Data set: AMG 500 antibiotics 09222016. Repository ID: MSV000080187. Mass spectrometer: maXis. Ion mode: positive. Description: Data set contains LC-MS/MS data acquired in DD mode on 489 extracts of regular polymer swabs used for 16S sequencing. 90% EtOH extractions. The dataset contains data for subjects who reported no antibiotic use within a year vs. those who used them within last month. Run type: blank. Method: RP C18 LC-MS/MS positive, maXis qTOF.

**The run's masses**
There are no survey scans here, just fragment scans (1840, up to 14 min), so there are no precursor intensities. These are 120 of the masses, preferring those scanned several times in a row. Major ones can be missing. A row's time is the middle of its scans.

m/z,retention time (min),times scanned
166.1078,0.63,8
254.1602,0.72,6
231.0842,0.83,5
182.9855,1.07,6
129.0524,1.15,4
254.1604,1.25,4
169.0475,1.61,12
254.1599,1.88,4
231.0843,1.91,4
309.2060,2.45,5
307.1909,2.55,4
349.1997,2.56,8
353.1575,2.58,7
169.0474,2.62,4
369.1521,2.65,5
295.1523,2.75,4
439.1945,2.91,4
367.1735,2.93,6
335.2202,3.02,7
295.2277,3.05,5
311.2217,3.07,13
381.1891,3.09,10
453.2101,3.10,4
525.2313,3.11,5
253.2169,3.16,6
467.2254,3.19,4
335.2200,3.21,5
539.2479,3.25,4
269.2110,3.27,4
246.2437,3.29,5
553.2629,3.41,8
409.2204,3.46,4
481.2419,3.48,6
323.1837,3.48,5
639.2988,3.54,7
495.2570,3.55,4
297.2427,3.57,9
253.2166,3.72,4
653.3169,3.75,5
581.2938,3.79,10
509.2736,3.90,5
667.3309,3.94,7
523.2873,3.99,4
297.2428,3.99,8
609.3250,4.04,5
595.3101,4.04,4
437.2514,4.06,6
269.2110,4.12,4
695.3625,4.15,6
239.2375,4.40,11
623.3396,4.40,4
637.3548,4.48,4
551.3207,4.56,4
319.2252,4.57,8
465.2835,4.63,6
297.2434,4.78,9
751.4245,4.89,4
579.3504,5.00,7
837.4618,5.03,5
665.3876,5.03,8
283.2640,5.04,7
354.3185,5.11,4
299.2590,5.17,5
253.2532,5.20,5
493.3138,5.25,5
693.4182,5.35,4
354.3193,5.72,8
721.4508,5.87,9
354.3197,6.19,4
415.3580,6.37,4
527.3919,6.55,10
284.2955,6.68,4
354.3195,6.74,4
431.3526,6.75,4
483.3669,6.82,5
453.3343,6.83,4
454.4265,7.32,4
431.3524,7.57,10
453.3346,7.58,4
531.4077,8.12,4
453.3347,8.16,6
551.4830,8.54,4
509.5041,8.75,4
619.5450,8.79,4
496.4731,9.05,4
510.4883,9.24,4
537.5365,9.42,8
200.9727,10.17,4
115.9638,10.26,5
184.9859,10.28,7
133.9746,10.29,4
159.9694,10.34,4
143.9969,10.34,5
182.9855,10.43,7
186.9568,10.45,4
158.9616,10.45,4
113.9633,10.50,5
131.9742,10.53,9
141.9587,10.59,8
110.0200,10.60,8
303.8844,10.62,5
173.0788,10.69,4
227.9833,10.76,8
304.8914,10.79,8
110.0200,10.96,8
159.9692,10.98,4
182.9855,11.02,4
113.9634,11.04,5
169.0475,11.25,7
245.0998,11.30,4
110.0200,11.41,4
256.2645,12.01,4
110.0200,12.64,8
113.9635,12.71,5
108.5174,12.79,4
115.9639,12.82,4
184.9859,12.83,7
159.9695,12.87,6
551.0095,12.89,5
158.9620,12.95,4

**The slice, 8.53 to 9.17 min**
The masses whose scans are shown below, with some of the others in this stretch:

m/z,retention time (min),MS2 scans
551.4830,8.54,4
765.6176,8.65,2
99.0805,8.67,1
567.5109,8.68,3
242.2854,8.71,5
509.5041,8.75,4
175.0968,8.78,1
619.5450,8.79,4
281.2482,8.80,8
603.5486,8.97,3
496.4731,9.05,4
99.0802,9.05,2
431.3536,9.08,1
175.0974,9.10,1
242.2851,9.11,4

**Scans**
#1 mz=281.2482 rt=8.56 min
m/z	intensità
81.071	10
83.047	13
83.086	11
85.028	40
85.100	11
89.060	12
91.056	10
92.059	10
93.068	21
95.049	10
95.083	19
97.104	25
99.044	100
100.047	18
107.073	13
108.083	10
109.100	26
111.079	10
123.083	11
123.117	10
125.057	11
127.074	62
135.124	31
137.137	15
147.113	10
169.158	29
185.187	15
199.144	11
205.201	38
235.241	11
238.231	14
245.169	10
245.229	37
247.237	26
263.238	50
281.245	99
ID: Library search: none. Formula candidates: C18H33O2+ 0.88. Assuming C18H33O2+: assigned ions: 263.238 C18H31O+, 235.241 C17H31+, 169.158 C11H21O+, 127.074 C7H11O2+, 123.117 C9H15+, 111.079 C7H11O+, 99.044 C5H7O2+, 95.049 C6H7O+, 85.028 C4H5O2+, 83.086 C6H11+, 81.071 C6H9+. Neutral losses: H2O to 263.238, CH2O2 to 235.241.

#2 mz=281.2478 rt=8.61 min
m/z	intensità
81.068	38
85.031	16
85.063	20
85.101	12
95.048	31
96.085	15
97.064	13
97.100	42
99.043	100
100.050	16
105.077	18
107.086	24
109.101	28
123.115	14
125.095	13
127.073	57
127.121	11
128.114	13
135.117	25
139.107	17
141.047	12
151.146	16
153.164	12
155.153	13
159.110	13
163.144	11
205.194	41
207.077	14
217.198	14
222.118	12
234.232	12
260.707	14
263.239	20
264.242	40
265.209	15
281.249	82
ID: The ion is C18H33O2+.

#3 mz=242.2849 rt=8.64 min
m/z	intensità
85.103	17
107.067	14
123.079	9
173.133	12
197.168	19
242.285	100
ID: Ion formula probably C16H36N+.

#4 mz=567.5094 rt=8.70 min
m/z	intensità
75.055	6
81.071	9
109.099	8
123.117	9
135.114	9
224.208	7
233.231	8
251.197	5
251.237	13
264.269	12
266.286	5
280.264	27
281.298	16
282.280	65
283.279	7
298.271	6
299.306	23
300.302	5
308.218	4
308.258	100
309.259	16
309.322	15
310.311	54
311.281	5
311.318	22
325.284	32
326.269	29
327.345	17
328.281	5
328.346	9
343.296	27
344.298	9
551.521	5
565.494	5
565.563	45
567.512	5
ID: C34H67N2O4+; most likely C34H66N2O4 as [M+H]+. No structure assigned. Confidence 0.95.
Peaks: 75.055 = C2H7N2O+; 123.117 = C9H15+; 251.197 = C11H27N2O4+; 251.237 = C17H31O+; 264.269 = C18H34N+; 280.264 = C18H34NO+; 282.280 = C18H36NO+; 299.306 = C18H39N2O+; 308.258 = C19H34NO2+; 310.311 = C20H40NO+; 325.284 = C19H37N2O2+; 326.269 = C19H36NO3+; 343.296 = C19H39N2O3+; 567.512 = C34H67N2O4+ (precursor)

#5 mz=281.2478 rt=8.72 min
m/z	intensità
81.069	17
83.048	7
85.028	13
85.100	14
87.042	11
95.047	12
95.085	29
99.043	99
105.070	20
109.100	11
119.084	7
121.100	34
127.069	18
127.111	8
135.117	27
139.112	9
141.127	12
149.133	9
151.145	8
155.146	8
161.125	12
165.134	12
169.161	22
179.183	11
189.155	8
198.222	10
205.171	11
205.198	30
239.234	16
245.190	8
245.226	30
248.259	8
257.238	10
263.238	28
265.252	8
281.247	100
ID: The ion is C18H33O2+.

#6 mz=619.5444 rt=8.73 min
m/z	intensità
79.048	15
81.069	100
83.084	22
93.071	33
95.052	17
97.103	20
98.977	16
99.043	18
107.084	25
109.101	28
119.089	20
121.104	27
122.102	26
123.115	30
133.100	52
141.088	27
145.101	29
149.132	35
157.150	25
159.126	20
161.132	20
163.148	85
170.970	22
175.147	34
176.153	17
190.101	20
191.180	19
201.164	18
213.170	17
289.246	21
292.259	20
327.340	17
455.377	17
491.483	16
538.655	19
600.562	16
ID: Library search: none. Formula: undetermined. Small ions: 163.148 C12H19+, 161.132 C12H17+, 149.132 C11H17+, 145.101 C11H13+, 109.101 C8H13+, 93.071 C7H9+.

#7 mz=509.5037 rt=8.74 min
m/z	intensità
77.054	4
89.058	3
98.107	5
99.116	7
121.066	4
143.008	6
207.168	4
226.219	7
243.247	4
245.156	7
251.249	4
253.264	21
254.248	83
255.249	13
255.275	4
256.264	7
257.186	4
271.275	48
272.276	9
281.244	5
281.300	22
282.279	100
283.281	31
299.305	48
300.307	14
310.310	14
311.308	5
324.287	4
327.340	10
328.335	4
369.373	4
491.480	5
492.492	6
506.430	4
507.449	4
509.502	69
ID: C32H65N2O2+; most likely C32H64N2O2 as [M+H]+. No structure assigned. Confidence 0.92. Likely class: Fatty Acyls.
Peaks: 99.116 = C7H15+; 253.264 = C16H33N2+; 254.248 = C16H32NO+; 256.264 = C16H34NO+; 271.275 = C16H35N2O+; 282.279 = C18H36NO+; 299.305 = C18H39N2O+; 310.310 = C20H40NO+ (C12H25NO lost); 509.502 = C32H65N2O2+ (precursor)
Possible structures for C32H64N2O2 [M+H]+ (probability): N-[2-(tetradecanoylamino)ethyl]hexadecanamide, CCCCCCCCCCCCCCCC(=O)NCCNC(=O)CCCCCCCCCCCCC (0.50); none of these (0.50)

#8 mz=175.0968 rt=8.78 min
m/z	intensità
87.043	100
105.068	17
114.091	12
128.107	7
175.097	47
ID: Ion formula probably C8H15O4+. Confidence 0.64.
Peaks: 87.043 = C4H7O2+ (C4H8O2 lost); 175.097 = C8H15O4+ (precursor)

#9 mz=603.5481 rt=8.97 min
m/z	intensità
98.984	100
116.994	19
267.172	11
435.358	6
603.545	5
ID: C36H76O4P+; most likely C36H75O4P as [M+H]+. No structure assigned. Confidence 0.98. Likely class: Organic phosphoric acids and derivatives.
Peaks: 98.984 = H4O4P+; 435.358 = C24H52O4P+ (C12H24 lost); 603.545 = C36H76O4P+ (precursor)
Possible structures for C36H75O4P [M+H]+ (probability): tridodecyl phosphate, CCCCCCCCCCCCOP(=O)(OCCCCCCCCCCCC)OCCCCCCCCCCCC (0.45); tris(2-butyloctyl) phosphate, CCCCCCC(CCCC)COP(=O)(OCC(CCCC)CCCCCC)OCC(CCCC)CCCCCC (0.06); tris(10-methylundecyl) phosphate, CC(C)CCCCCCCCCOP(=O)(OCCCCCCCCCC(C)C)OCCCCCCCCCC(C)C (0.06); tris(2,6,8-trimethylnonyl) phosphate, CC(C)CC(C)CCCC(C)COP(=O)(OCC(C)CCCC(C)CC(C)C)OCC(C)CCCC(C)CC(C)C (0.05); none of these (0.38)

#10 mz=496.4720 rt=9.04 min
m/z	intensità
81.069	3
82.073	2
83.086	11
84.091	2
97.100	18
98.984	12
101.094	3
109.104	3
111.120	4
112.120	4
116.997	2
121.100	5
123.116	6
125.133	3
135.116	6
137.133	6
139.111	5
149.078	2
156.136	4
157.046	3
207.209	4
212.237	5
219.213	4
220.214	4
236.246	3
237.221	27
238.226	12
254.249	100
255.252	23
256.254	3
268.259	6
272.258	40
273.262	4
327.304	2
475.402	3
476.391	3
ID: C31H62NO3+; most likely C31H61NO3 as [M+H]+. No structure assigned. Confidence 0.97.
Peaks: 83.086 = C6H11+; 97.100 = C7H13+; 121.100 = C9H13+; 123.116 = C9H15+; 135.116 = C10H15+; 137.133 = C10H17+; 139.111 = C9H15O+; 207.209 = C15H27+; 212.237 = C14H30N+; 237.221 = C16H29O+; 254.249 = C16H32NO+; 272.258 = C16H34NO2+

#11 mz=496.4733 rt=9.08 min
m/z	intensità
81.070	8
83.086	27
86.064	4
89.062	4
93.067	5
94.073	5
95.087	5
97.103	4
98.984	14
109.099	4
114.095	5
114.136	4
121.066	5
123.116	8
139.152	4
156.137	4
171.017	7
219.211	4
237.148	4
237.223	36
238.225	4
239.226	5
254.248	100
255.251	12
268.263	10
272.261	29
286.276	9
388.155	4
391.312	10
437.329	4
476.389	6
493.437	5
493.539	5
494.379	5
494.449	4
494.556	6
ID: C31H62NO3+; most likely C31H61NO3 as [M+H]+. No structure assigned. This scan alone may not settle the call. Confidence 0.92.
Peaks: 81.070 = C6H9+; 83.086 = C6H11+; 237.223 = C16H29O+; 254.248 = C16H32NO+; 268.263 = C17H34NO+

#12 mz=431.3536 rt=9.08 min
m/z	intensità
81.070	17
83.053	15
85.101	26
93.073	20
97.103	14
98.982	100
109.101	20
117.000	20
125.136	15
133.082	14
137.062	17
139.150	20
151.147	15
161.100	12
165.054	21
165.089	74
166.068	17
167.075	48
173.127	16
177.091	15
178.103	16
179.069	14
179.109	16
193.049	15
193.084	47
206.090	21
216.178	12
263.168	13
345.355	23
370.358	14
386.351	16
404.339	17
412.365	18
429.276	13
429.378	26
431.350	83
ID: Ion formula probably C28H47O3+. This scan alone may not settle the call. Some main peaks are unassigned, so the spectrum may be mixed.

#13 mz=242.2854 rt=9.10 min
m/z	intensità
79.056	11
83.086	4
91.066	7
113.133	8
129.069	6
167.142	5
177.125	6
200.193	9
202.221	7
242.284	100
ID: Ion formula probably C16H36N+. This scan alone may not settle the call.

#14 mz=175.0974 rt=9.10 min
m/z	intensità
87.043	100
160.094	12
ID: C8H15O4+; most likely C8H14O4 as [M+H]+. No structure assigned. Confidence 0.87.
Peaks: 87.043 = C4H7O2+ (C4H8O2 lost)

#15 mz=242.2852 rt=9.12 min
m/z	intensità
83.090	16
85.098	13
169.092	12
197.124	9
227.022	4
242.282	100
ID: The ion is C16H36N+. This scan alone may not settle the call.

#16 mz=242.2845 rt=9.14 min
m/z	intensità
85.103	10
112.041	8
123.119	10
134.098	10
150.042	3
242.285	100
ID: The ion is C16H36N+.

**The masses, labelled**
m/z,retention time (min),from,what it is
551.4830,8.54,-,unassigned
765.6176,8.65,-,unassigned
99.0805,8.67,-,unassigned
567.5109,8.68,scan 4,probably C34H66N2O4 [M+H]+
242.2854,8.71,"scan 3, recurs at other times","tentatively C16H36N+ (perhaps background, or a peak's tail)"
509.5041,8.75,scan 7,probably C32H64N2O2 [M+H]+
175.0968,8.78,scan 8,tentatively C8H15O4+
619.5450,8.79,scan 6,unassigned
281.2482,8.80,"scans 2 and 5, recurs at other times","probably C18H33O2+ (perhaps background, or a peak's tail)"
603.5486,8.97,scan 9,probably C36H75O4P [M+H]+
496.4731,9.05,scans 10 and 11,probably C31H61NO3 [M+H]+
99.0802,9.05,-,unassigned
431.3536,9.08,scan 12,tentatively C28H47O3+ (the spectrum may be mixed)
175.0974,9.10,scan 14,probably C8H14O4 [M+H]+
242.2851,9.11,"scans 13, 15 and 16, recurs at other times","tentatively C16H36N+ (perhaps background, or a peak's tail)"